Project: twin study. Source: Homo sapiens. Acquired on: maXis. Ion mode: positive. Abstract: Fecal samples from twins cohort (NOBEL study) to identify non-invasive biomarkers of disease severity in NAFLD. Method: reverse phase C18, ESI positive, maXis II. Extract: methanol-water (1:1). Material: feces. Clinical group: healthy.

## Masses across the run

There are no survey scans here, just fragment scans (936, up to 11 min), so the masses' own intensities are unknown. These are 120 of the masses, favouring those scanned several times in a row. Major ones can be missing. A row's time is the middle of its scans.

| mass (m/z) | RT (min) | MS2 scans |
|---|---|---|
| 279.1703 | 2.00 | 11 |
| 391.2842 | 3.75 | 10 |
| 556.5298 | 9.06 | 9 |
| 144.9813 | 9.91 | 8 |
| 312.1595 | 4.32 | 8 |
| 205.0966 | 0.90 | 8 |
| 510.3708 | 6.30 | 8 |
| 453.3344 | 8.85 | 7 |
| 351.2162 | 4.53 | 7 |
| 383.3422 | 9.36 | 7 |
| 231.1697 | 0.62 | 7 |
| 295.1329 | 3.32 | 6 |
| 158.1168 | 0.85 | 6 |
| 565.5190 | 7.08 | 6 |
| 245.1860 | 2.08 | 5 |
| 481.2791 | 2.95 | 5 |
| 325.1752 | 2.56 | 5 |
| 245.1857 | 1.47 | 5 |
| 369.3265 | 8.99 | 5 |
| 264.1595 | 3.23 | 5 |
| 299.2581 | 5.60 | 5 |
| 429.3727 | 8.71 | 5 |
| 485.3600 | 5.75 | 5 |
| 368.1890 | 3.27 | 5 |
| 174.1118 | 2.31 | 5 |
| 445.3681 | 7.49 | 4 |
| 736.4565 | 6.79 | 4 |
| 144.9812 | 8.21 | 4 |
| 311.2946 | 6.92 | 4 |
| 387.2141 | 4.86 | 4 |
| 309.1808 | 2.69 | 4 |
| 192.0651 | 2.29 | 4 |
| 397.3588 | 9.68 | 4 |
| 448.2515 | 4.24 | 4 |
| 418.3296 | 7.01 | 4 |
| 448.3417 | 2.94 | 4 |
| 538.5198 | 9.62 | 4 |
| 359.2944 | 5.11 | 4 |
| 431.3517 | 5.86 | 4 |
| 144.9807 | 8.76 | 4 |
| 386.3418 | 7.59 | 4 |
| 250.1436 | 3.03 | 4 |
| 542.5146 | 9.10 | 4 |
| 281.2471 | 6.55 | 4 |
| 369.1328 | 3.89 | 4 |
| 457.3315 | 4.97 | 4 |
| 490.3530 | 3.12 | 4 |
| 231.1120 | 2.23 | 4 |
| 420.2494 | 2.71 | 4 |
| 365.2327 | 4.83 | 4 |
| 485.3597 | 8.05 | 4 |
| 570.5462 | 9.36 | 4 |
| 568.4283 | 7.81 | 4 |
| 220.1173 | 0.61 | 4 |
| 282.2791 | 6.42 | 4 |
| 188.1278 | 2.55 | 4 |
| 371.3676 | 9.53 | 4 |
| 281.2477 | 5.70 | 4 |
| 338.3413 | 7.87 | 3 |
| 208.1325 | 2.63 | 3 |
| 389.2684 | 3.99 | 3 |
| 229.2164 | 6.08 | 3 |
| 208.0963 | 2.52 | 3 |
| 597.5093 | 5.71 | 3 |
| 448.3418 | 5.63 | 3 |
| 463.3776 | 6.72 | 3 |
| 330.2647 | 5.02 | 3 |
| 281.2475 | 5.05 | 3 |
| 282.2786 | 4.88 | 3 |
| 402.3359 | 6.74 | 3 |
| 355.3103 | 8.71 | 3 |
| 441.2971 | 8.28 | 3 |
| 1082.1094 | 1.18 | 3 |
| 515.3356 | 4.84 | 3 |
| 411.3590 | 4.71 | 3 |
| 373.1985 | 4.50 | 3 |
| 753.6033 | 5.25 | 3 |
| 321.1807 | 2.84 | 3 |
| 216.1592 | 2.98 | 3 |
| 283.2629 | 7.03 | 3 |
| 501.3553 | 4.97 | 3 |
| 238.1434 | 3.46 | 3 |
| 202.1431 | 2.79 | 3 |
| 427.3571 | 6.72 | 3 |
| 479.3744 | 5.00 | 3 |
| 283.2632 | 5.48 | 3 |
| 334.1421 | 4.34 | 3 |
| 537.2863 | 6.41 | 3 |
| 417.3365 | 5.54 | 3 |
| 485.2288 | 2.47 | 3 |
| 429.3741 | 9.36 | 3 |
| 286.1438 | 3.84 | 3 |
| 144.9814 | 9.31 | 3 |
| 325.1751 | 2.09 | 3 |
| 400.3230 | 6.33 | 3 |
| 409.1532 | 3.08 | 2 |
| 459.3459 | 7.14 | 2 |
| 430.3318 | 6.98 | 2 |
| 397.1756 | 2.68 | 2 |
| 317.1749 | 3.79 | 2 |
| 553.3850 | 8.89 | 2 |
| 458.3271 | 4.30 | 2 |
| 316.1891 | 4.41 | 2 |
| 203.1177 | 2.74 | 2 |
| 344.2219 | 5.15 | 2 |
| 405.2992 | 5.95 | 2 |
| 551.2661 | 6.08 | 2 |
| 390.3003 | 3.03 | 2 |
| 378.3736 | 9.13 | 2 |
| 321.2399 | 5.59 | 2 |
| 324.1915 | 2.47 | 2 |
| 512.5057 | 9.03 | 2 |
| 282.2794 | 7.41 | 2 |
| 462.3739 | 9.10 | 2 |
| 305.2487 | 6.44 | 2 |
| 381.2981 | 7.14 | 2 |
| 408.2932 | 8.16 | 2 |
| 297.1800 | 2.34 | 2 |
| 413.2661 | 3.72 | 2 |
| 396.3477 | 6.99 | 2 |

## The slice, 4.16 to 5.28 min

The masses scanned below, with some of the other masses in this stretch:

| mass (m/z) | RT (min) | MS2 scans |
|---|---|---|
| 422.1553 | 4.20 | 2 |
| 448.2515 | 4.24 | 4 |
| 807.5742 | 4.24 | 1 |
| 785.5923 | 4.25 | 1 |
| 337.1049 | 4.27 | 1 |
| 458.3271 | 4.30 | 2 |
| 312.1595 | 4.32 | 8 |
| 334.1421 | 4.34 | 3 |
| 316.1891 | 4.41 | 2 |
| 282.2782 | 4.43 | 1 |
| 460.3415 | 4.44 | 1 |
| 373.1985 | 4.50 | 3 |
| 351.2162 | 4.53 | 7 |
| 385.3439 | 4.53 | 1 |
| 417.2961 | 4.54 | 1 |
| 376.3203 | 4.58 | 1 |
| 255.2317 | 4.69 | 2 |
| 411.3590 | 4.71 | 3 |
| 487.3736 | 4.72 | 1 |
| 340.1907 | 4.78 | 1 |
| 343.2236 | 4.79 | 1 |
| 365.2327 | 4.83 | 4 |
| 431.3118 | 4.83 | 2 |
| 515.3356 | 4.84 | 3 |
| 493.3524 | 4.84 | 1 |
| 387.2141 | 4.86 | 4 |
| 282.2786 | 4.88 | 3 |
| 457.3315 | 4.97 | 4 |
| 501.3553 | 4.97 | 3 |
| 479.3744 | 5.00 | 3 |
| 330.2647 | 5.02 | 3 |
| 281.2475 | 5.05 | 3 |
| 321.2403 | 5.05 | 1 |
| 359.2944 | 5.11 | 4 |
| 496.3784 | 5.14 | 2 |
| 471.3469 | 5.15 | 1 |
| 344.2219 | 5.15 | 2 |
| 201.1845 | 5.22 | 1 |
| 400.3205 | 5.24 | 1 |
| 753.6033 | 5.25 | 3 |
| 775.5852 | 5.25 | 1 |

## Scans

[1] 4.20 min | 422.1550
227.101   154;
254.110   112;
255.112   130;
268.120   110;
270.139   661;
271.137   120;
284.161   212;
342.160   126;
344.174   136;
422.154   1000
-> Ion formula probably C20H25FN3O4S+. Estimated probability 0.53.
Assigned peaks: 422.154: C20H25FN3O4S+ (precursor); 344.174: C19H23FN3O2+ loss of CH2O2S; 284.161: C13H22N3O4+; 271.137: C14H23O3S+; 270.139: C16H17FN3+; 254.110: C12H17FN3S+
Ranked candidates for C20H24FN3O4S [M+H]+: CC(C)c1nc(N(C)S(C)(=O)=O)nc(-c2ccc(F)cc2)c1C=CC1OCCO1 14%; CCOC(=O)C=Cc1c(-c2ccc(F)cc2)nc(N(C)S(C)(=O)=O)nc1C(C)C 5%; something else 81%

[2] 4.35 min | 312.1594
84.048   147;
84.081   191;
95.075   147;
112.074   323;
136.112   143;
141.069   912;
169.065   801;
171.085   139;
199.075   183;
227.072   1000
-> Ion formula C19H22NO3+; adduct and structure open. Estimated probability 0.97.
Assigned peaks: 199.075: C13H11O2+; 169.065: C12H9O+; 141.069: C11H9+; 136.112: C9H14N+; 112.074: C6H10NO+; 84.081: C5H10N+

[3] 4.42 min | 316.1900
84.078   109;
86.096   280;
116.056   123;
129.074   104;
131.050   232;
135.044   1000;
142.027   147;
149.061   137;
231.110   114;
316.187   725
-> C19H26NO3+; most likely C19H25NO3 as [M+H]+. No structure assigned. Estimated probability 0.84.
Assigned peaks: 316.187: C19H26NO3+ (precursor); 135.044: C8H7O2+; 86.096: C5H12N+

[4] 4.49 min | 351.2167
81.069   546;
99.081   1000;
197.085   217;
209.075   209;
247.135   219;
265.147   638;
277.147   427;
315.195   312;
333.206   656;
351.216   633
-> C20H31O5+; most likely C20H30O5 as [M+H]+. No structure assigned. This scan alone may not settle the call. Estimated probability 0.70.
Assigned peaks: 351.216: C20H31O5+ (precursor); 333.206: C20H29O4+ loss of H2O; 315.195: C20H27O3+ loss of 2 H2O; 99.081: C6H11O+; 81.069: C6H9+

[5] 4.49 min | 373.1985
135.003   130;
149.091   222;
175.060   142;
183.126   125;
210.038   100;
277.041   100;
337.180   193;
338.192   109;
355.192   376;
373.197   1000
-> Appears at about the same time as scan 4, and together they fit one molecule, C20H30O5, as [M+H]+ there and [M+Na]+ here. The ion is then C20H30NaO5+.

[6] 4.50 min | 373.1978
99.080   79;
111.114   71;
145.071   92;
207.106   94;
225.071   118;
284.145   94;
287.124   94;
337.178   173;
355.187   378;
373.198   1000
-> Appears at about the same time as scan 4, and together they fit one molecule, C20H30O5, as [M+H]+ there and [M+Na]+ here. That would make the ion C20H30NaO5+.

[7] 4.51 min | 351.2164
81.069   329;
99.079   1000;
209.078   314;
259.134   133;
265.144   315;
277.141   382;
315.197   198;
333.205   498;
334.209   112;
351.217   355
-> Ion formula probably C20H31O5+. Another ion of the same compound would help confirm this. Estimated probability 0.83.
Assigned peaks: 351.217: C20H31O5+ (precursor); 333.205: C20H29O4+ loss of H2O; 277.141: C16H21O4+ loss of C4H10O; 99.079: C6H11O+; 81.069: C6H9+

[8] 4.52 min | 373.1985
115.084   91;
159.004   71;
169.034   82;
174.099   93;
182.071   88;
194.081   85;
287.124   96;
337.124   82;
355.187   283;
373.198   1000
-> Appears at about the same time as scan 4, and together they fit one molecule, C20H30O5, as [M+H]+ there and [M+Na]+ here. That would make the ion C20H30NaO5+.

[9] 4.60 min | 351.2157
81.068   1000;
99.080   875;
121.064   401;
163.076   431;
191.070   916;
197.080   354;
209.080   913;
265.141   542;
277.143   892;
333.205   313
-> Ion formula C20H31O5+; adduct and structure open. This scan alone may not settle the call.

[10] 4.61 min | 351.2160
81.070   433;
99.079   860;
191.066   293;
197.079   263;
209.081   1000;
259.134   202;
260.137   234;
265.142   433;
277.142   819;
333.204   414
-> C20H31O5+; most likely C20H30O5 as [M+H]+. No structure assigned. This scan alone may not settle the call. Estimated probability 0.73.
Assigned peaks: 333.204: C20H29O4+ loss of H2O; 277.142: C16H21O4+ loss of C4H10O; 265.142: C15H21O4+ loss of C5H10O; 209.081: C11H13O4+; 99.079: C6H11O+; 81.070: C6H9+

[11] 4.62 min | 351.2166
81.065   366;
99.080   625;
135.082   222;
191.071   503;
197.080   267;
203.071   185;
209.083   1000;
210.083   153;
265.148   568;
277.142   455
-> C20H31O5+; most likely C20H30O5 as [M+H]+. No structure assigned. Some main peaks are unassigned, so the spectrum may be mixed.

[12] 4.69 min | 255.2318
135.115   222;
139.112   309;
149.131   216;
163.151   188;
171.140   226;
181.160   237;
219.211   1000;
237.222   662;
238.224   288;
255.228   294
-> Ion formula C16H31O2+; adduct and structure open.

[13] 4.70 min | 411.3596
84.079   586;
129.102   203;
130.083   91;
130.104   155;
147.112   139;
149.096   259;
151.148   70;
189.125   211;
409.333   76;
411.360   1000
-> Low-mass fragments fit 151.148 C11H19+, 147.112 C6H15N2O2+, 84.079 C5H10N+.

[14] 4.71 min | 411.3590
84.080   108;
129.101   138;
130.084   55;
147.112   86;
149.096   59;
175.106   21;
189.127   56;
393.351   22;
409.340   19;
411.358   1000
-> C24H47N2O3+; most likely C24H46N2O3 as [M+H]+. No structure assigned. Estimated probability 0.90. Class: Carboxylic acids and derivatives. This scan alone may not settle the call.
Assigned peaks: 411.358: C24H47N2O3+ (precursor); 189.127: C13H17O+; 175.106: C7H15N2O3+; 149.096: C10H13O+; 147.112: C6H15N2O2+; 129.101: C6H13N2O+; 84.080: C5H10N+

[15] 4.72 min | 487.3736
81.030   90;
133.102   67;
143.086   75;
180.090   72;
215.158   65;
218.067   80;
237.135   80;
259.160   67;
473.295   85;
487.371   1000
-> Ion formula probably C29H52NaO4+. Another ion of the same compound would help confirm this.

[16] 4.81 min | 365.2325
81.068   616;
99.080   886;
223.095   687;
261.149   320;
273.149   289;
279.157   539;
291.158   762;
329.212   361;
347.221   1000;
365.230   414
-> Ion formula C21H33O5+; adduct and structure open. Estimated probability 1.00.
Assigned peaks: 365.230: C21H33O5+ (precursor); 347.221: C21H31O4+ loss of H2O; 291.158: C17H23O4+ loss of C4H10O; 279.157: C16H23O4+ loss of C5H10O; 261.149: C16H21O3+; 223.095: C12H15O4+; 99.080: C6H11O+

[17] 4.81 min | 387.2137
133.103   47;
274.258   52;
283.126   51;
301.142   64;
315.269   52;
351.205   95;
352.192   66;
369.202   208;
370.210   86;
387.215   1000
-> Ion formula probably C21H32NaO5+.

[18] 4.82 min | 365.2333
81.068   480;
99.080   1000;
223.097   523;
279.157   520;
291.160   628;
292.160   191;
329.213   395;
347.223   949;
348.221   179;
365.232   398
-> C21H33O5+; most likely C21H32O5 as [M+H]+. No structure assigned. Estimated probability 0.87.
Assigned peaks: 365.232: C21H33O5+ (precursor); 347.223: C21H31O4+ loss of H2O; 291.160: C17H23O4+ loss of C4H10O; 279.157: C16H23O4+ loss of C5H10O; 223.097: C12H15O4+; 99.080: C6H11O+
Ranked candidates for C21H32O5 [M+H]+: CC(C)=CCC(O)C1(O)C(O)=C(C(=O)CC(C)C)C(=O)C1CC=C(C)C 15%; CC(C)=CCC1=C(O)C(O)(CCC(C)C)C(=O)C(C(=O)CC(C)C)=C1O 11%; something else 74%

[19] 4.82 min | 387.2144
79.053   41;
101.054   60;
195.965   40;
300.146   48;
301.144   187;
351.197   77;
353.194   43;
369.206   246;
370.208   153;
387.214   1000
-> Appears at about the same time as scan 18, and together they fit one molecule, C21H32O5, as [M+H]+ there and [M+Na]+ here. So this ion is probably C21H32NaO5+.

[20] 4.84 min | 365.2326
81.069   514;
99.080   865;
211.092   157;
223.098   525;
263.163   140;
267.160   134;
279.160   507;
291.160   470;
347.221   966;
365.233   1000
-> C21H33O5+; most likely C21H32O5 as [M+H]+. No structure assigned. Estimated probability 0.86.
Assigned peaks: 365.233: C21H33O5+ (precursor); 347.221: C21H31O4+ loss of H2O; 291.160: C17H23O4+ loss of C4H10O; 279.160: C16H23O4+ loss of C5H10O; 267.160: C15H23O4+ loss of C6H10O; 263.163: C16H23O3+; 99.080: C6H11O+; 81.069: C6H9+
Ranked candidates for C21H32O5 [M+H]+: CC(C)=CCC(O)C1(O)C(O)=C(C(=O)CC(C)C)C(=O)C1CC=C(C)C 15%; CC(C)=CCC1=C(O)C(O)(CCC(C)C)C(=O)C(C(=O)CC(C)C)=C1O 11%; something else 74%

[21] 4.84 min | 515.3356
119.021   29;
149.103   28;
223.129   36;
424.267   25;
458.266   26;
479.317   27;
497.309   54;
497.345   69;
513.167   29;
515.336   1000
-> Ion formula probably C29H48NaO6+. Another ion of the same compound would help confirm this.

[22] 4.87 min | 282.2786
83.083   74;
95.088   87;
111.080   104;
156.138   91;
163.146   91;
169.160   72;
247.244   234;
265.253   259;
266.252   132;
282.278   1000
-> Ion formula C18H36NO+; adduct and structure open.

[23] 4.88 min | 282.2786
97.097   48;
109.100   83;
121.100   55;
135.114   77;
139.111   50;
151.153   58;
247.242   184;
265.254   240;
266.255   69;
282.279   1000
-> Ion formula C18H36NO+; adduct and structure open.

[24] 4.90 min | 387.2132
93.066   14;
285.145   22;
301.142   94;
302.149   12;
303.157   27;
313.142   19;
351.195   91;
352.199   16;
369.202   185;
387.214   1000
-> Appears at about the same time as scan 18, and together they fit one molecule, C21H32O5, as [M+H]+ there and [M+Na]+ here. The ion is then C21H32NaO5+.
Assigned peaks: 387.214: C21H32NaO5+ (precursor); 369.202: C21H30NaO4+ loss of H2O; 285.145: C16H22NaO3+

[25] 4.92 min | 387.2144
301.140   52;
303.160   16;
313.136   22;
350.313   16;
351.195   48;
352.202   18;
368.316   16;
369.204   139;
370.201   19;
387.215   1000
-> Elutes with scan 18, and the two masses fit one molecule, C21H32O5, as [M+H]+ there and [M+Na]+ here. That would make the ion C21H32NaO5+.
Assigned peaks: 387.215: C21H32NaO5+ (precursor); 369.204: C21H30NaO4+ loss of H2O; 303.160: C18H23O4+; 301.140: C16H22NaO4+ loss of C5H10O

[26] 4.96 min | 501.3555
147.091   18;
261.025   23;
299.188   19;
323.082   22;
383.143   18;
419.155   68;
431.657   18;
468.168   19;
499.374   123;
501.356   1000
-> Ion formula C29H50NaO5+; adduct and structure open. Another ion of the same compound would help confirm this.

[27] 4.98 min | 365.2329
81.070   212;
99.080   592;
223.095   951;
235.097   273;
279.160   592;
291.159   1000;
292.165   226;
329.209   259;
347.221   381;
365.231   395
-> C21H33O5+; most likely C21H32O5 as [M+H]+. No structure assigned. Estimated probability 0.86.
Assigned peaks: 365.231: C21H33O5+ (precursor); 347.221: C21H31O4+ loss of H2O; 329.209: C21H29O3+ loss of 2 H2O; 291.159: C17H23O4+ loss of C4H10O; 223.095: C12H15O4+; 99.080: C6H11O+; 81.070: C6H9+
Ranked candidates for C21H32O5 [M+H]+: CC(C)=CCC(O)C1(O)C(O)=C(C(=O)CC(C)C)C(=O)C1CC=C(C)C 15%; CC(C)=CCC1=C(O)C(O)(CCC(C)C)C(=O)C(C(=O)CC(C)C)=C1O 11%; something else 74%

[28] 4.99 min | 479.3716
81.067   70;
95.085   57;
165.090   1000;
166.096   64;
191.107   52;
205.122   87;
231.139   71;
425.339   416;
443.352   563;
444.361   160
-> C29H51O5+; most likely C29H50O5 as [M+H]+. No structure assigned. Estimated probability 0.95. Class: Prenol lipids.
Assigned peaks: 444.361: C29H48O3+•; 443.352: C29H47O3+ loss of 2 H2O; 425.339: C29H45O2+ loss of 3 H2O; 231.139: C15H19O2+; 205.122: C13H17O2+; 165.090: C10H13O2+; 95.085: C7H11+
Ranked candidates for C29H50O5 [M+H]+: Cc1c(C)c2c(c(C)c1O)CCC(C)(CCCC(C)CCCC(C)(O)CCC(O)C(C)(C)O)O2 29%; Cc1c(C)c2c(c(C)c1O)CCC(C)(CCCC(CO)CCCC(CO)CCCC(C)CO)O2 7%; CCC(O)C(O)CCC(C)(O)CCCC(C)CCCC1(C)CCc2c(C)c(O)c(C)c(C)c2O1 6%; something else 58%

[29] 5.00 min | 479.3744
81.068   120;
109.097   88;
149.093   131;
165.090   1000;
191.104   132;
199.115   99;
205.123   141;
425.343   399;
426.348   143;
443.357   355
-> Ion formula probably C29H51O5+. This scan alone may not settle the call.

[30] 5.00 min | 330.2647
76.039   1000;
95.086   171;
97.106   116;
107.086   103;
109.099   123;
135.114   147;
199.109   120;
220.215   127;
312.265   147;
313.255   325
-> Tentatively 3-hydroxyhexadecanoyl glycine, CCCCCCCCCCCCCC(O)CC(=O)NCC(=O)O or a related isomer (C18H35NO4, [M+H]+). Estimated probability 0.58. Class: Carboxylic acids and derivatives.
Assigned peaks: 95.086: C7H11+; 76.039: C2H6NO2+
Ranked candidates for C18H35NO4 [M+H]+: 3-hydroxyhexadecanoyl glycine, CCCCCCCCCCCCCC(O)CC(=O)NCC(=O)O 31%; something else 69%

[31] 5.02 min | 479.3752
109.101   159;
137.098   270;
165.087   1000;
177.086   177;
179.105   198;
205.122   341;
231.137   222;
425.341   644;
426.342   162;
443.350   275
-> Ion formula probably C29H51O5+. This scan alone may not settle the call. Some main peaks are unassigned, so the spectrum may be mixed.

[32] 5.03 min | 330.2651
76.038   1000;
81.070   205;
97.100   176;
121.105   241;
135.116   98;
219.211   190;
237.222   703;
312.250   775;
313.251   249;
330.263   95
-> Tentative: 3-hydroxyhexadecanoyl glycine (C18H35NO4, [M+H]+), C(CCCCCCCCCC)CCC(O)CC(=O)NCC(=O)O, or a close isomer. Chain isomers are possible.
Assigned peaks: 330.263: C18H36NO4+ (precursor); 312.250: C18H34NO3+ loss of H2O; 237.222: C16H29O+ loss of C2H7NO3; 219.211: C16H27+; 135.116: C10H15+; 97.100: C7H13+; 81.070: C6H9+; 76.038: C2H6NO2+

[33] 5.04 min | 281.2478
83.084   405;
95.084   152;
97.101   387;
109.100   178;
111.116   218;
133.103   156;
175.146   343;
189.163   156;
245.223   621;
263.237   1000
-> Ion formula C18H33O2+; adduct and structure open. This scan alone may not settle the call.

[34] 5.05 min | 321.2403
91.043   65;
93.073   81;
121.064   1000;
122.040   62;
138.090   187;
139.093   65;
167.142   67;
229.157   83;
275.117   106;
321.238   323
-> C18H34NaO3+; most likely C18H34O3 as [M+Na]+. No structure assigned. Estimated probability 0.79.
Assigned peaks: 321.238: C18H34NaO3+ (precursor); 167.142: C11H19O+; 121.064: C8H9O+
Ranked candidates for C18H34O3 [M+Na]+: FA 18:1+1O, CCCCCCCCC1OC1CCCCCCCC(=O)O 14%; something else 86%

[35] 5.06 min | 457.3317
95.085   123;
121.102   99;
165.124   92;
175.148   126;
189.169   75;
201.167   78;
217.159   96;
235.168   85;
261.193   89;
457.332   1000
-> Ion formula probably C29H45O4+.

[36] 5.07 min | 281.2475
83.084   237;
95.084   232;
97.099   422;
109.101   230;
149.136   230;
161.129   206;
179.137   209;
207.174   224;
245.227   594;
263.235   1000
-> Ion formula C18H33O2+; adduct and structure open.

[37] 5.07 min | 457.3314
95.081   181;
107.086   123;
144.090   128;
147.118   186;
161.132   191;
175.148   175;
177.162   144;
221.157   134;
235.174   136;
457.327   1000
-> Ion formula probably C29H45O4+.

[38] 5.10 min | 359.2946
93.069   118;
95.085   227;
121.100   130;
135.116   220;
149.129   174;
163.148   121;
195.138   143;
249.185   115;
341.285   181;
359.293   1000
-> Tentatively Lithocholic acid, CC(CCC(=O)O)C1CCC2C3CCC4CC(O)CCC4(C)C3CCC12C or a related isomer (C24H40O3, [M+H-H2O]+). Estimated probability 0.65. Class: Steroids and steroid derivatives.
Assigned peaks: 359.293: C24H39O2+ (precursor); 249.185: C16H25O2+; 195.138: C12H19O2+; 163.148: C12H19+; 135.116: C10H15+; 95.085: C7H11+; 93.069: C7H9+

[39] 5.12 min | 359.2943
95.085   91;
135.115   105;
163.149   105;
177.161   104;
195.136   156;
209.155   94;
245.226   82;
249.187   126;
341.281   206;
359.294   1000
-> [M+H-H2O]+ of C24H40O3; best candidate, uncertain: Lithocholic acid, CC(CCC(=O)O)C1CCC2C3CCC4CC(O)CCC4(C)C3CCC12C. Estimated probability 0.51.
Assigned peaks: 359.294: C24H39O2+ (precursor); 341.281: C24H37O+ loss of H2O; 245.226: C18H29+; 195.136: C12H19O2+; 95.085: C7H11+
Ranked candidates for C24H40O3 [M+H-H2O]+: Lithocholic acid, CC(CCC(=O)O)C1CCC2C3CCC4CC(O)CCC4(C)C3CCC12C 51%; CC(CCC(=O)O)C1CCC2C3CCC4(O)CCCCC4(C)C3CCC12C 4%; CC(CCC(=O)O)C1CCC2C3CCC4CCCC(O)C4(C)C3CCC12C 4%; something else 41%

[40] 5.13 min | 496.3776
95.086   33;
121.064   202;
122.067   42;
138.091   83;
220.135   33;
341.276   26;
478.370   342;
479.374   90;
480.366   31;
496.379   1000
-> C32H50NO3+; most likely C32H49NO3 as [M+H]+. No structure assigned.

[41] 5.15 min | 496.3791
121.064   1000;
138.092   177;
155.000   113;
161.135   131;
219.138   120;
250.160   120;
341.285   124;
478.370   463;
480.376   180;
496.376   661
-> Ion formula C32H50NO3+; adduct and structure open. Estimated probability 0.93.
Assigned peaks: 496.376: C32H50NO3+ (precursor); 341.285: C24H37O+; 250.160: C18H20N+; 219.138: C14H19O2+; 121.064: C8H9O+

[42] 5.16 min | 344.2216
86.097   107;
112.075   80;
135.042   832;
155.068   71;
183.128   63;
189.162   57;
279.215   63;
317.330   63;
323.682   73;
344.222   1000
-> Ion formula C21H30NO3+; adduct and structure open. Estimated probability 0.99.
Assigned peaks: 344.222: C21H30NO3+ (precursor); 189.162: C14H21+; 135.042: C8H7O2+; 112.075: C6H10NO+

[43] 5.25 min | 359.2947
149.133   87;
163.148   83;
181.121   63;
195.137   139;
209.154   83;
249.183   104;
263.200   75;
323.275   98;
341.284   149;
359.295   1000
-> [M+H-H2O]+ of C24H40O3; best candidate, uncertain: Lithocholic acid, CC(CCC(=O)O)C1CCC2C3CCC4CC(O)CCC4(C)C3CCC12C. Estimated probability 0.52.
Assigned peaks: 359.295: C24H39O2+ (precursor); 341.284: C24H37O+ loss of H2O; 263.200: C17H27O2+ loss of C7H12; 249.183: C16H25O2+; 209.154: C13H21O2+; 195.137: C12H19O2+; 181.121: C11H17O2+; 163.148: C12H19+; 149.133: C11H17+
Ranked candidates for C24H40O3 [M+H-H2O]+: Lithocholic acid, CC(CCC(=O)O)C1CCC2C3CCC4CC(O)CCC4(C)C3CCC12C 52%; CC(CCC(=O)O)C1CCC2C3CCC4(O)CCCCC4(C)C3CCC12C 4%; CC(CCC(=O)O)C1CCC2C3CCC4CCCC(O)C4(C)C3CCC12C 4%; something else 40%

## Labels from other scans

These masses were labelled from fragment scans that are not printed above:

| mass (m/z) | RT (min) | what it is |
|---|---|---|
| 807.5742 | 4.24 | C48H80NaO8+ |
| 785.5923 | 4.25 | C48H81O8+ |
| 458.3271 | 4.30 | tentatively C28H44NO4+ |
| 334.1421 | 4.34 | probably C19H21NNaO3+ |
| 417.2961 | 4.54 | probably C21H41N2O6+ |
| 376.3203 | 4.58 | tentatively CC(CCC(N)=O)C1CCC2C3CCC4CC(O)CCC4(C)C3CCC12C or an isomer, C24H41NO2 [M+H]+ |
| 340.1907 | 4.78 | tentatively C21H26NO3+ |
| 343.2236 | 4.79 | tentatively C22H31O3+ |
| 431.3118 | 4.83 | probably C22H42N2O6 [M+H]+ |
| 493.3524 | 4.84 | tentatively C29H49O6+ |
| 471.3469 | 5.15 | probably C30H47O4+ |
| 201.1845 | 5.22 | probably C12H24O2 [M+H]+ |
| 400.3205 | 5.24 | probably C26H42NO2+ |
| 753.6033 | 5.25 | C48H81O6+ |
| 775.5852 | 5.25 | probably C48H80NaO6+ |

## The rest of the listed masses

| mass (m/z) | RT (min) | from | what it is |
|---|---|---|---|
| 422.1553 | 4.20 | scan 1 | tentatively C20H25FN3O4S+ |
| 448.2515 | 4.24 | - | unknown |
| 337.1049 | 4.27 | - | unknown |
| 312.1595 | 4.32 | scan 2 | C19H22NO3+ |
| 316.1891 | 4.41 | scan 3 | probably C19H25NO3 [M+H]+ |
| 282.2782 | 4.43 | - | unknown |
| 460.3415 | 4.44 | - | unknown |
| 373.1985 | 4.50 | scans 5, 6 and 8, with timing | probably [M+Na]+ of the molecule that gives 351.2162 (C20H30O5) |
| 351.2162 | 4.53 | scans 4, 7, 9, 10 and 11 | probably C20H30O5 [M+H]+ |
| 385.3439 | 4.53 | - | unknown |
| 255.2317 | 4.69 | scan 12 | probably C16H31O2+ |
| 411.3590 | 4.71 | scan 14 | probably C24H46N2O3 [M+H]+ |
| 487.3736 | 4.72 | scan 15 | tentatively C29H52NaO4+ |
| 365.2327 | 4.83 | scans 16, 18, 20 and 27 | probably C21H32O5 [M+H]+ |
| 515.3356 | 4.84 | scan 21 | tentatively C29H48NaO6+ |
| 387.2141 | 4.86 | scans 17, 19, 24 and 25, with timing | probably [M+Na]+ of the molecule that gives 365.2327 (C21H32O5) |
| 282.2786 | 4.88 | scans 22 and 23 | probably C18H36NO+ |
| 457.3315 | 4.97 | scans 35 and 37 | tentatively C29H45O4+ |
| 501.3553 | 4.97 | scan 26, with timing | probably [M+Na]+ of the molecule that gives 479.3744 (C29H50O5) |
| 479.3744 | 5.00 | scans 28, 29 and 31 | probably C29H50O5 [M+H]+ |
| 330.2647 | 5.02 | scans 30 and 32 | tentatively 3-hydroxyhexadecanoyl glycine or an isomer, C18H35NO4 [M+H]+ |
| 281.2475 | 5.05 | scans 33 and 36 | probably C18H33O2+ |
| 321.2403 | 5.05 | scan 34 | probably C18H34O3 [M+Na]+ |
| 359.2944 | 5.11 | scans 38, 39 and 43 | tentatively Lithocholic acid or an isomer, C24H40O3 [M+H-H2O]+ |
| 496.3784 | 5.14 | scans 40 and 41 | probably C32H49NO3 [M+H]+ |
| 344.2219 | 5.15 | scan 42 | C21H30NO3+ |

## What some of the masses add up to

- At 4.53 min, 2 masses probably come from one molecule, C20H30O5: 351.2162 [M+H]+ and 373.1985 [M+Na]+.
- At 4.83 min, 2 masses probably come from one molecule, C21H32O5: 365.2327 [M+H]+ and 387.2141 [M+Na]+.
- At 5.00 min, 2 masses probably come from one molecule, C29H50O5: 479.3744 [M+H]+ and 501.3553 [M+Na]+.